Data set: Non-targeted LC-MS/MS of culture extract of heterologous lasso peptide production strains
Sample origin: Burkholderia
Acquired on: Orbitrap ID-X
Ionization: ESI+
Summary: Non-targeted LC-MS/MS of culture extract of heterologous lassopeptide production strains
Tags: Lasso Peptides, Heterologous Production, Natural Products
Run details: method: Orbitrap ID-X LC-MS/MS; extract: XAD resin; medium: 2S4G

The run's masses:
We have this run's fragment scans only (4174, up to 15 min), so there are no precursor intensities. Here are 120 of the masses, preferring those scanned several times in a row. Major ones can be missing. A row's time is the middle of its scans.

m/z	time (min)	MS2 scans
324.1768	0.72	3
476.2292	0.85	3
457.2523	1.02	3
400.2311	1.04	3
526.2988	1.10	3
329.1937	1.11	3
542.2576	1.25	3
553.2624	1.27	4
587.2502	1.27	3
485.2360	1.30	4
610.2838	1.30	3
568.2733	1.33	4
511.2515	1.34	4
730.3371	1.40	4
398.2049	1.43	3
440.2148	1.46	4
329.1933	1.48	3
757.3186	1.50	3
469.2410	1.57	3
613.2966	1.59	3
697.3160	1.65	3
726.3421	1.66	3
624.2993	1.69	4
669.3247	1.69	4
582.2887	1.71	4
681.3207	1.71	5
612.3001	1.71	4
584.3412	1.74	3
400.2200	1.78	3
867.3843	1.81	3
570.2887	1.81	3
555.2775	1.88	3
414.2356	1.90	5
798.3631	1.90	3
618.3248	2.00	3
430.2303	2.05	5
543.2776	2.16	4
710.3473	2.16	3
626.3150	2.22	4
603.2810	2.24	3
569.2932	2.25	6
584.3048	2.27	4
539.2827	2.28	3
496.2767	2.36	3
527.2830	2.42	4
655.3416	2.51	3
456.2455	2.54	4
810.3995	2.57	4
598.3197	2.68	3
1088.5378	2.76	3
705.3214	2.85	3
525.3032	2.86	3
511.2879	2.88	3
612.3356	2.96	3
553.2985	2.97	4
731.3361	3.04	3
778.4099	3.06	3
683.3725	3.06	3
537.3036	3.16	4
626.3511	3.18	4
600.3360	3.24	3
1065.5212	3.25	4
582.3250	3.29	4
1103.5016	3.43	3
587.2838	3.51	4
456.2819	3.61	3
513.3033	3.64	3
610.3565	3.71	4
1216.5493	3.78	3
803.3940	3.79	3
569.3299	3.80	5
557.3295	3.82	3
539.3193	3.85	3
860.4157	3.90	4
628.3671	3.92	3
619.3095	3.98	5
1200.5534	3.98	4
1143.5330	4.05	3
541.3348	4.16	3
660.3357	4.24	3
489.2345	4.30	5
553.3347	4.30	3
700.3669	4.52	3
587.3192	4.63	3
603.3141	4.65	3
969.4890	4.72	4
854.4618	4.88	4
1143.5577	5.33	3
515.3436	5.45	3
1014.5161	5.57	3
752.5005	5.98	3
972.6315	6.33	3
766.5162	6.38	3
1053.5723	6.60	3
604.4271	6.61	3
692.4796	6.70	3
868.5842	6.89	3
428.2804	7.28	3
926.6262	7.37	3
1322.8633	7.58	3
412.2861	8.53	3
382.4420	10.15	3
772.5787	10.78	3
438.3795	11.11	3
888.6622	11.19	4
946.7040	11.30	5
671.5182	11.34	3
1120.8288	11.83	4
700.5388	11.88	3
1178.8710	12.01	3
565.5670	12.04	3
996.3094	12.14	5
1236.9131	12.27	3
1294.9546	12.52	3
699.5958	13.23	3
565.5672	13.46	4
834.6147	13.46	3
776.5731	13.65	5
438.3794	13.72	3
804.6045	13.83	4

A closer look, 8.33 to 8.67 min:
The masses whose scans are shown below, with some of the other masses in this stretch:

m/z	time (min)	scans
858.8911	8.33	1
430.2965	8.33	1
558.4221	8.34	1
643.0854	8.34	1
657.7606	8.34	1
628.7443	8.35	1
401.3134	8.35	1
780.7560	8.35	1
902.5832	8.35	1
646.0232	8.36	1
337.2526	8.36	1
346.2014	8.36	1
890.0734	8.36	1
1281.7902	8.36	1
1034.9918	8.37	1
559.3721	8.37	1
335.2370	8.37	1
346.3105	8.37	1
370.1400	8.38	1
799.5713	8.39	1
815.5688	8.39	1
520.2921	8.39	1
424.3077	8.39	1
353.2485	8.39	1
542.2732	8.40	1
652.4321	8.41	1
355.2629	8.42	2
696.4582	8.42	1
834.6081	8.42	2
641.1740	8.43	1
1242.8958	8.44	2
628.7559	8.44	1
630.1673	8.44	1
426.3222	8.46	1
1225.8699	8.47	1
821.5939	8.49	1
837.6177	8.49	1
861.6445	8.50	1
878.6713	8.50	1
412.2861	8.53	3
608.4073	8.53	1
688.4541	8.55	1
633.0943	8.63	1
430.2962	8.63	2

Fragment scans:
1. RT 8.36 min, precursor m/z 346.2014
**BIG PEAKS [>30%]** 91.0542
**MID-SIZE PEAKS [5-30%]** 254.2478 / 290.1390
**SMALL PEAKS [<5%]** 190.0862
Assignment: Tentative composition C20H28NO4+. Estimated probability 0.83.
Assigned peaks:
m/z 91.0542 C7H7+
m/z 190.0862 C11H12NO2+ (C9H16O2 lost)
m/z 290.1390 C16H20NO4+ (C4H8 lost)

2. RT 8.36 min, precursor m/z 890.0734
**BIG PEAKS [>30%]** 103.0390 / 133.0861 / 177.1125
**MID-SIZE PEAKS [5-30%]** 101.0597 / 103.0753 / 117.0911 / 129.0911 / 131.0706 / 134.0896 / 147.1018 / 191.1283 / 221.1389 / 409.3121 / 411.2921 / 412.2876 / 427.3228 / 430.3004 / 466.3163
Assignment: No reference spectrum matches. No confident formula. Fragments with one fitting formula: 147.1018 C7H15O3+, 133.0861 C6H13O3+, 131.0706 C6H11O3+, 129.0911 C7H13O2+, 117.0911 C6H13O2+, 103.0753 C5H11O2+, 103.0390 C4H7O3+, 101.0597 C5H9O2+. Often a marker: 133.0861 (polyethylene glycol unit); isomers are possible.

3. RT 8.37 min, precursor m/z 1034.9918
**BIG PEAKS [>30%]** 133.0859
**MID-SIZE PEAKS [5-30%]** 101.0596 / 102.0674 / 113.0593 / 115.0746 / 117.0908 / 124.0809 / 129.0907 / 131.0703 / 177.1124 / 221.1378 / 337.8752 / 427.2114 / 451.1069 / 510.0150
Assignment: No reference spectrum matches. No confident formula. Fragments with one fitting formula: 133.0859 C6H13O3+, 131.0703 C6H11O3+, 117.0908 C6H13O2+, 101.0596 C5H9O2+. Often a marker: 133.0859 (polyethylene glycol unit); isomers are possible.

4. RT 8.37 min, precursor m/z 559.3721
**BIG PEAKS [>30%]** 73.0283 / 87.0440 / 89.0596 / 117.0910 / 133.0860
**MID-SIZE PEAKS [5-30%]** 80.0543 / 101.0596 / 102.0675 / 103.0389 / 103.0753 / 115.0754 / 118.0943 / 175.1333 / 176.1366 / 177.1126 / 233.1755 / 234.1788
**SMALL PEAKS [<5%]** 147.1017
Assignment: Tentative composition C26H55O12+. A better scan would help confirm this. Estimated probability 0.74.
Assigned peaks:
m/z 73.0283 C3H5O2+
m/z 87.0440 C4H7O2+
m/z 89.0596 C4H9O2+
m/z 101.0596 C5H9O2+
m/z 103.0389 C4H7O3+
m/z 103.0753 C5H11O2+
m/z 115.0754 C6H11O2+
m/z 117.0910 C6H13O2+
m/z 133.0860 C6H13O3+
m/z 147.1017 C7H15O3+
m/z 175.1333 C9H19O3+
m/z 177.1126 C8H17O4+
m/z 233.1755 C12H25O4+

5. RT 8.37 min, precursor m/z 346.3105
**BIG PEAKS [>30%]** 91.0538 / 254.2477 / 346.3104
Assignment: Ion C23H40NO+, likely [M]+ of C23H40NO; structure open. Estimated probability 0.87.
Assigned peaks:
m/z 91.0538 C7H7+
m/z 254.2477 C16H32NO+ (C7H8 lost)
m/z 346.3104 C23H40NO+ precursor
Chance of each structure for C23H40NO [M]+:
CC(=O)CCCCCCCCCCCC[N+](C)(C)Cc1ccccc1, p=6%
CCCCCCCCCCCC(=O)CC[N+](C)(C)Cc1ccccc1 (in silico), p=4%
CCCCCCCCC(=O)CCCCC[N+](C)(C)Cc1ccccc1 (in silico), p=3%
none of these, p=87%

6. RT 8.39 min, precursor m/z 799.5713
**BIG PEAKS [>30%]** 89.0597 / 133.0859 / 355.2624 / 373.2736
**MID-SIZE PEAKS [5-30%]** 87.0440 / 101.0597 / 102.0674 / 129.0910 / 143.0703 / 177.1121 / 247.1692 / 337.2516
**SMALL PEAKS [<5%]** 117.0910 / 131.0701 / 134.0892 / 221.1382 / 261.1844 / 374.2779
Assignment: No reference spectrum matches. No confident formula. Fragments with one fitting formula: 143.0703 C7H11O3+, 133.0859 C6H13O3+, 129.0910 C7H13O2+, 101.0597 C5H9O2+, 89.0597 C4H9O2+, 87.0440 C4H7O2+. Often a marker: 133.0859 (polyethylene glycol unit), 89.0597 (polyethylene glycol unit); isomers are possible.

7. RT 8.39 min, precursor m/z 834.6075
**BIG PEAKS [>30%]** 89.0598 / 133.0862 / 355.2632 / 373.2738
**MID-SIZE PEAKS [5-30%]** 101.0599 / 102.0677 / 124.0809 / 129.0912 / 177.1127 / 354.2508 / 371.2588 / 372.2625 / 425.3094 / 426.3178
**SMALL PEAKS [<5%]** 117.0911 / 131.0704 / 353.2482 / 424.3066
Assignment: Tentatively Muricholic acid, CC(CCC(=O)O)C1CCC2C3C(O)C(O)C4CC(O)CCC4(C)C3CCC12C (C24H40O5, [2M+NH4]+). Another ion of the same compound would help confirm this. Estimated probability 0.54.
Assigned peaks:
m/z 101.0599 C5H9O2+
m/z 117.0911 C6H13O2+
m/z 129.0912 C7H13O2+
m/z 131.0704 C6H11O3+
m/z 353.2482 C24H33O2+
m/z 355.2632 C24H35O2+
m/z 371.2588 C24H35O3+
m/z 373.2738 C24H37O3+
m/z 424.3066 C24H42NO5+
m/z 425.3094 C21H45O8+

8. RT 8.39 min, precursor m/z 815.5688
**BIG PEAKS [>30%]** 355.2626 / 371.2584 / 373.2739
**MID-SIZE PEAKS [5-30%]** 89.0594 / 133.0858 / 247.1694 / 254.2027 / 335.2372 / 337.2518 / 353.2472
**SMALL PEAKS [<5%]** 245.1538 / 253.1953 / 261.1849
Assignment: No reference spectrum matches. No confident formula. Fragments with one fitting formula: 133.0858 C6H13O3+, 89.0594 C4H9O2+.

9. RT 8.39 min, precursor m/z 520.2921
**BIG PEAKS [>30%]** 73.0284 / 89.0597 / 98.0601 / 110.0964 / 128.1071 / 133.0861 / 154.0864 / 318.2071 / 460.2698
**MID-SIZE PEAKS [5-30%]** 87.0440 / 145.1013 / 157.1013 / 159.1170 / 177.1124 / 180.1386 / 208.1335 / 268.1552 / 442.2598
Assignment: Tentatively Spliceostatin D, C=C1CC(CC(=O)O)OC(C=CC(C)=CCC2OC(C)C(NC(=O)C=CC(C)OC(C)=O)CC2C)C1O or a related isomer (C28H41NO8, [M+H]+). Estimated probability 0.51.
Assigned peaks:
m/z 73.0284 C3H5O2+
m/z 87.0440 C4H7O2+
m/z 98.0601 C5H8NO+
m/z 110.0964 C7H12N+
m/z 128.1071 C7H14NO+
m/z 145.1013 C11H13+
m/z 154.0864 C8H12NO2+
m/z 157.1013 C12H13+
m/z 159.1170 C12H15+
m/z 180.1386 C11H18NO+
m/z 208.1335 C12H18NO2+
m/z 268.1552 C14H22NO4+
m/z 318.2071 C19H28NO3+
m/z 442.2598 C26H36NO5+ (C2H6O3 lost)
m/z 460.2698 C26H38NO6+ (C2H4O2 lost)

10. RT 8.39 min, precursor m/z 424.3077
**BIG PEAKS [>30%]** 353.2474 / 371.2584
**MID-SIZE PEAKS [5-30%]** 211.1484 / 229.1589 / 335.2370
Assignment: Tentatively 3-Dehydrocholic acid, CC(CCC(=O)O)C1CCC2C3C(O)CC4CC(=O)CCC4(C)C3CC(O)C12C (C24H38O5, [M+NH4]+). Estimated probability 0.52.
Assigned peaks:
m/z 211.1484 C16H19+
m/z 229.1589 C16H21O+
m/z 335.2370 C24H31O+
m/z 353.2474 C24H33O2+
m/z 371.2584 C24H35O3+ (2 H2O + NH3 lost)
Chance of each structure for C24H38O5 [M+NH4]+:
3-Dehydrocholic acid, CC(CCC(=O)O)C1CCC2C3C(O)CC4CC(=O)CCC4(C)C3CC(O)C12C, p=52%
6alpha,7alpha-Dihydroxy-3-oxo-5beta-cholan-24-oic Acid, CC(CCC(=O)O)C1CCC2C3C(O)C(O)C4CC(=O)CCC4(C)C3CCC12C, p=6%
6beta,12alpha-Dihydroxy-3-oxo-5beta-cholan-24-oic Acid, CC(CCC(=O)O)C1CCC2C3CC(O)C4CC(=O)CCC4(C)C3CC(O)C12C, p=5%
CC(CCC(=O)O)C1CCC2C3CCC4CC(O)CC(=O)C4(C)C3CC(O)C12C, p=5%
none of these, p=32%

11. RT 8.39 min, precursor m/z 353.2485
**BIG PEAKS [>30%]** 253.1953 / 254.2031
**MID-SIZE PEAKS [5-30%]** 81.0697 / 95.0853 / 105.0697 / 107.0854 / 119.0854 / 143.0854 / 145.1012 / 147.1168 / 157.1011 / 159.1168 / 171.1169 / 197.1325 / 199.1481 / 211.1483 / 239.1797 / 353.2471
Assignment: The ion is C24H33O2+. May be an in-source fragment. Estimated probability 1.00.
Assigned peaks:
m/z 81.0697 C6H9+
m/z 95.0853 C7H11+
m/z 105.0697 C8H9+
m/z 107.0854 C8H11+
m/z 119.0854 C9H11+
m/z 143.0854 C11H11+
m/z 145.1012 C11H13+
m/z 147.1168 C11H15+
m/z 157.1011 C12H13+ (C12H20O2 lost)
m/z 159.1168 C12H15+ (C12H18O2 lost)
m/z 171.1169 C13H15+ (C11H18O2 lost)
m/z 197.1325 C15H17+ (C9H16O2 lost)
m/z 199.1481 C15H19+ (C9H14O2 lost)
m/z 211.1483 C16H19+ (C8H14O2 lost)
m/z 239.1797 C18H23+ (C6H10O2 lost)
m/z 253.1953 C19H25+ (C5H8O2 lost)
m/z 254.2031 C19H26+•
m/z 353.2471 C24H33O2+ precursor

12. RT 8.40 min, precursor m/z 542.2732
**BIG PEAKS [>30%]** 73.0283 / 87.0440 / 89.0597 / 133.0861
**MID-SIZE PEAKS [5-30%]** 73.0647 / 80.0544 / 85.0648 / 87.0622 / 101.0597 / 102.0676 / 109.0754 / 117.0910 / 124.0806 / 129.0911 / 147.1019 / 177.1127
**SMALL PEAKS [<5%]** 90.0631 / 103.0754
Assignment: Elutes with scan 9, and the two masses fit one molecule, C28H41NO8, as [M+H]+ there and [M+Na]+ here. So this ion is probably C28H41NNaO8+.
Assigned peaks:
m/z 73.0283 C3H5O2+
m/z 73.0647 C4H9O+
m/z 85.0648 C5H9O+
m/z 87.0440 C4H7O2+
m/z 101.0597 C5H9O2+
m/z 103.0754 C5H11O2+
m/z 117.0910 C6H13O2+
m/z 129.0911 C7H13O2+
m/z 147.1019 C7H15O3+
Chance of each structure for C28H41NO8 [M+Na]+:
Thailanstatin D, CC(=O)OC(C)C=CC(=O)NC1CC(C)C(CC=C(C)C=CC2CC3(CO3)CC(CC(=O)O)O2)OC1C, p=11%
Spliceostatin D, C=C1CC(CC(=O)O)OC(C=CC(C)=CCC2OC(C)C(NC(=O)C=CC(C)OC(C)=O)CC2C)C1O, p=3%
none of these, p=86%

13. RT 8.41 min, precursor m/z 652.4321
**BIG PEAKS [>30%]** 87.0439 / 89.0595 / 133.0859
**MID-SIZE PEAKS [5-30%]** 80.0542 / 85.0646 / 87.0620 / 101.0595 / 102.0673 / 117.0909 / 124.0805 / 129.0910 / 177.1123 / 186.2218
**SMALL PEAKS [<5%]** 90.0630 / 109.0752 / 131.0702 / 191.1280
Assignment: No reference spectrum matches. No confident formula. Fragments with one fitting formula: 133.0859 C6H13O3+, 129.0910 C7H13O2+, 117.0909 C6H13O2+, 101.0595 C5H9O2+, 89.0595 C4H9O2+, 87.0439 C4H7O2+, 85.0646 C5H9O+. Often a marker: 133.0859 (polyethylene glycol unit), 89.0595 (polyethylene glycol unit); isomers are possible.

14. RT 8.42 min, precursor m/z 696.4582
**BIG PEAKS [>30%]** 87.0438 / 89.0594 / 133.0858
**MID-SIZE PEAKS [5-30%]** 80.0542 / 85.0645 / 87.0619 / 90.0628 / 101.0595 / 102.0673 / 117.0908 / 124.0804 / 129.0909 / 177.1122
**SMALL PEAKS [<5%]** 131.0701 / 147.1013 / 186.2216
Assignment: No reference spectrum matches. Ranked ion formulas (unconfirmed): C36H68NNaO8P+ 0.24; C38H67NO8P+ 0.15. Fragments with one fitting formula: 133.0858 C6H13O3+, 129.0909 C7H13O2+, 101.0595 C5H9O2+, 89.0594 C4H9O2+, 87.0438 C4H7O2+. Often a marker: 133.0858 (polyethylene glycol unit), 89.0594 (polyethylene glycol unit); isomers are possible.

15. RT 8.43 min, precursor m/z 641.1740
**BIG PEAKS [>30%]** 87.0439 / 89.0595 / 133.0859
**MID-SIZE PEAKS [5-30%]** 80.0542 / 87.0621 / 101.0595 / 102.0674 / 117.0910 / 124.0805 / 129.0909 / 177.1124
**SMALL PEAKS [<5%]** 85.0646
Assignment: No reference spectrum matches. Ranked ion formulas (unconfirmed): C28H33O17+ 0.55. The first would be C28H32O17 as [M+H]+. If C28H33O17+: assigned ions: 177.1124 C8H17O4+, 133.0859 C6H13O3+, 129.0909 C7H13O2+, 117.0910 C6H13O2+, 101.0595 C5H9O2+, 89.0595 C4H9O2+, 87.0439 C4H7O2+, 85.0646 C5H9O+.

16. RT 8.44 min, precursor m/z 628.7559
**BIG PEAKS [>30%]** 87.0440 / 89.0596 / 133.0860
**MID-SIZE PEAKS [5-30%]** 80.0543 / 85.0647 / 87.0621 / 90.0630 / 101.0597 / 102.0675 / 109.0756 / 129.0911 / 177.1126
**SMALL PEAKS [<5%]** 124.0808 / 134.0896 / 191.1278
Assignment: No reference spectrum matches. No confident formula. Fragments with one fitting formula: 133.0860 C6H13O3+, 129.0911 C7H13O2+, 109.0756 C6H9N2+, 101.0597 C5H9O2+, 89.0596 C4H9O2+, 87.0440 C4H7O2+, 85.0647 C5H9O+. Often a marker: 133.0860 (polyethylene glycol unit), 89.0596 (polyethylene glycol unit); isomers are possible.

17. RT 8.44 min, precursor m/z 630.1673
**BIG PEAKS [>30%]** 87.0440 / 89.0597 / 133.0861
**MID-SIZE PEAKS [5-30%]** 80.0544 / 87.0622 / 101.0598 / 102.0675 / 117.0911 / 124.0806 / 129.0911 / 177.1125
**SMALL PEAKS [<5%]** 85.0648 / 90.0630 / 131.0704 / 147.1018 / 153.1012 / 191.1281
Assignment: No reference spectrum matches. Ranked ion formulas (unconfirmed): C26H32NO17+ 0.89. The first would be C26H28O17 as [M+NH4]+. If C26H32NO17+: fragments: 191.1281 C9H19O4+, 177.1125 C8H17O4+, 147.1018 C7H15O3+, 133.0861 C6H13O3+, 131.0704 C6H11O3+, 129.0911 C7H13O2+, 117.0911 C6H13O2+, 101.0598 C5H9O2+, 89.0597 C4H9O2+, 87.0440 C4H7O2+, 85.0648 C5H9O+.

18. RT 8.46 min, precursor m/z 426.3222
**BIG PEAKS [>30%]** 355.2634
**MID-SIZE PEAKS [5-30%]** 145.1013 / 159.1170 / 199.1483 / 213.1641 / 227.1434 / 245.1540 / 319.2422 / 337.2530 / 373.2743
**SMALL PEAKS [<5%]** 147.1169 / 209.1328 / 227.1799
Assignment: Elutes with scan 7, and together they fit one molecule, C24H40O5, as [2M+NH4]+ there and [M+NH4]+ here. Without that clue: cholic acid, C24H40O5, [M+NH4]+, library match (level 2). SMILES CC(CCC(=O)O)C1CCC2C3C(O)CC4CC(O)CCC4(C)C3CC(O)C12C Stereochemistry is not determined.
Assigned peaks:
m/z 145.1013 C11H13+
m/z 147.1169 C11H15+
m/z 159.1170 C12H15+
m/z 199.1483 C15H19+
m/z 213.1641 C16H21+
m/z 227.1434 C16H19O+
m/z 227.1799 C17H23+
m/z 337.2530 C24H33O+
m/z 355.2634 C24H35O2+
m/z 373.2743 C24H37O3+ (2 H2O + NH3 lost)

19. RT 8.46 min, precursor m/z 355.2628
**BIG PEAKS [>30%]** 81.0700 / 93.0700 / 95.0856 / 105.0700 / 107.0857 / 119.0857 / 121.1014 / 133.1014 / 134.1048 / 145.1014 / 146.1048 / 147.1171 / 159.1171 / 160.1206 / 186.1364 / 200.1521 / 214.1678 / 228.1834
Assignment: Tentative composition C24H35O2+. Estimated probability 0.86.
Assigned peaks:
m/z 81.0700 C6H9+
m/z 93.0700 C7H9+
m/z 95.0856 C7H11+
m/z 105.0700 C8H9+
m/z 107.0857 C8H11+
m/z 119.0857 C9H11+
m/z 121.1014 C9H13+
m/z 133.1014 C10H13+
m/z 145.1014 C11H13+
m/z 147.1171 C11H15+
m/z 159.1171 C12H15+ (C12H20O2 lost)

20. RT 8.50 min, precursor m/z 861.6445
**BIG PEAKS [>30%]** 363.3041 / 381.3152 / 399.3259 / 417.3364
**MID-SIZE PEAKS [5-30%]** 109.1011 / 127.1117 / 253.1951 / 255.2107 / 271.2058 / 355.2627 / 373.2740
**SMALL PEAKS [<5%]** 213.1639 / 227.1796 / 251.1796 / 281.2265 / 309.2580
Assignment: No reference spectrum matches. No confident formula. Fragments with one fitting formula: 127.1117 C8H15O+, 109.1011 C8H13+.

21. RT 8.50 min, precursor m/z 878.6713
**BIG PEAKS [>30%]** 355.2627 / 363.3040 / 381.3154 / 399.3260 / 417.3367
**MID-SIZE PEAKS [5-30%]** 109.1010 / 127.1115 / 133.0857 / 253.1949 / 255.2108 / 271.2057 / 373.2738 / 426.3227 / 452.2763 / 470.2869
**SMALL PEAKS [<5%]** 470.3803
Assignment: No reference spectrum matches. No confident formula. Fragments with one fitting formula: 133.0857 C6H13O3+, 127.1115 C8H15O+, 109.1010 C8H13+.

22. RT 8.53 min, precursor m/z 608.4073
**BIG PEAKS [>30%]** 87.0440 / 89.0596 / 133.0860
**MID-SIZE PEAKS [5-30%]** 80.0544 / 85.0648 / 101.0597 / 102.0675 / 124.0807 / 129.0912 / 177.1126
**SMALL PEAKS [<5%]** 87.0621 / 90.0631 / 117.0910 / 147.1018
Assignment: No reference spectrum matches. No confident formula. Fragments with one fitting formula: 133.0860 C6H13O3+, 129.0912 C7H13O2+, 101.0597 C5H9O2+, 89.0596 C4H9O2+, 87.0440 C4H7O2+, 85.0648 C5H9O+. Often a marker: 133.0860 (polyethylene glycol unit), 89.0596 (polyethylene glycol unit); isomers are possible.

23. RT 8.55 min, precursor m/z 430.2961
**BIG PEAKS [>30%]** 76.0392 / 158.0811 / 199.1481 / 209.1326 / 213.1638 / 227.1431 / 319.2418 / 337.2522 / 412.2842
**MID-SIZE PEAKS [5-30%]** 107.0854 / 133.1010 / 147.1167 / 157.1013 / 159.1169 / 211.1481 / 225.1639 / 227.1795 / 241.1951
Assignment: [M+H-2H2O]+, C26H43NO6, CC(CCC(O)=NCC(=O)O)C1CCC2C3C(O)CC4CC(O)CCC4(C)C3CC(O)C12C, glycocholic acid [level 2] No standard was run, so an isomer is possible.
Assigned peaks:
m/z 76.0392 C2H6NO2+
m/z 107.0854 C8H11+
m/z 133.1010 C10H13+
m/z 147.1167 C11H15+
m/z 157.1013 C12H13+
m/z 158.0811 C7H12NO3+ (piece *C(C)CCC(O)=NCC(=O)O)
m/z 159.1169 C12H15+
m/z 199.1481 C15H19+
m/z 209.1326 C16H17+
m/z 211.1481 C16H19+
m/z 213.1638 C16H21+
m/z 225.1639 C17H21+
m/z 227.1431 C16H19O+
m/z 227.1795 C17H23+
m/z 241.1951 C18H25+ (C8H15NO4 lost)
m/z 319.2418 C24H31+
m/z 337.2522 C24H33O+ (C2H7NO3 lost)
m/z 412.2842 C26H38NO3+ (H2O lost)

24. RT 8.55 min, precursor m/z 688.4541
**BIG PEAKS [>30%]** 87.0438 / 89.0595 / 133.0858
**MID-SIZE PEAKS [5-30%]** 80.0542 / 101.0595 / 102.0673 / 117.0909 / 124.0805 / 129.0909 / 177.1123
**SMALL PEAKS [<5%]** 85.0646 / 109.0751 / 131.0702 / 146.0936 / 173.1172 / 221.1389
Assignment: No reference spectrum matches. Ranked ion formulas (unconfirmed): C36H67NO9P+ 0.36. Fragments with one fitting formula: 133.0858 C6H13O3+, 129.0909 C7H13O2+, 117.0909 C6H13O2+, 101.0595 C5H9O2+, 89.0595 C4H9O2+, 87.0438 C4H7O2+. Often a marker: 133.0858 (polyethylene glycol unit), 89.0595 (polyethylene glycol unit); isomers are possible.

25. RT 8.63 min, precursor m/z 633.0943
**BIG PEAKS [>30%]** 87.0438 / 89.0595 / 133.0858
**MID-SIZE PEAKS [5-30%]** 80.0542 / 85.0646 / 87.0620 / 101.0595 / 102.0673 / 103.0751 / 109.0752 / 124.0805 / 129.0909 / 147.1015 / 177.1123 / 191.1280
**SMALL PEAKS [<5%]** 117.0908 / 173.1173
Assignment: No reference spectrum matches. Ranked ion formulas (unconfirmed): C24H25O20+ 0.86. The first would be C24H24O20 as [M+H]+. If C24H25O20+: assigned ions: 177.1123 C8H17O4+, 173.1173 C9H17O3+, 147.1015 C7H15O3+, 133.0858 C6H13O3+, 129.0909 C7H13O2+, 117.0908 C6H13O2+, 103.0751 C5H11O2+, 101.0595 C5H9O2+, 89.0595 C4H9O2+, 87.0438 C4H7O2+, 85.0646 C5H9O+.

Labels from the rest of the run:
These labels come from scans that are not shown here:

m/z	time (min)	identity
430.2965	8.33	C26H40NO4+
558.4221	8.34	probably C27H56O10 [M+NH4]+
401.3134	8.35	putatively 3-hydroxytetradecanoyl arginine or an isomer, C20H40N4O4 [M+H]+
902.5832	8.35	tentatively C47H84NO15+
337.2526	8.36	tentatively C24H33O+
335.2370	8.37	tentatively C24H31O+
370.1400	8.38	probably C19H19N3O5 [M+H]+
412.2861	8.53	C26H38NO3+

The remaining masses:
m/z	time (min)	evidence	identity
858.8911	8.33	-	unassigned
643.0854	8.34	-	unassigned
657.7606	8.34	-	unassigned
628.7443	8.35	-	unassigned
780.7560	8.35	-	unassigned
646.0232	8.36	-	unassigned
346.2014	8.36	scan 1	tentatively C20H28NO4+
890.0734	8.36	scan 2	unassigned
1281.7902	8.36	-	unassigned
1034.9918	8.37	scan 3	unassigned
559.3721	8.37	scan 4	tentatively C26H55O12+
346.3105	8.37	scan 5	probably C23H40NO [M]+
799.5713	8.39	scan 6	unassigned
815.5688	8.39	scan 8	unassigned
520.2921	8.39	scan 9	tentatively Spliceostatin D or an isomer, C28H41NO8 [M+H]+
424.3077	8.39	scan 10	tentatively 3-Dehydrocholic acid, C24H38O5 [M+NH4]+
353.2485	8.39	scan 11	C24H33O2+
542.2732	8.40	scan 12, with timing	probably [M+Na]+ of the molecule that gives 520.2921 (tentatively Spliceostatin D or an isomer)
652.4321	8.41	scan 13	unassigned
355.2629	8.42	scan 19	tentatively C24H35O2+
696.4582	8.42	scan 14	unassigned
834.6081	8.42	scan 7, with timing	tentatively Muricholic acid, C24H40O5 [2M+NH4]+, though it may just be [2M+NH4]+ of the molecule that gives 426.3222 (putatively cholic acid)
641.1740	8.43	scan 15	unassigned
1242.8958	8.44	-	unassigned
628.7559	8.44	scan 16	unassigned
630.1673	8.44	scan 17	unassigned
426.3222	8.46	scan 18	putatively cholic acid, C24H40O5 [M+NH4]+
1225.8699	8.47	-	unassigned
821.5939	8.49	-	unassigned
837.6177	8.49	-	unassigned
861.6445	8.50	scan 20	unassigned
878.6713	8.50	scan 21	unassigned
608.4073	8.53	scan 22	unassigned
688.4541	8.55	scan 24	unassigned
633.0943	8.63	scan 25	unassigned
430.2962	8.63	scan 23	putatively glycocholic acid, C26H43NO6 [M+H-2H2O]+

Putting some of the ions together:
- At 8.39 min, 2 masses probably come from one molecule, tentatively Spliceostatin D or an isomer (C28H41NO8): 520.2921 [M+H]+ and 542.2732 [M+Na]+.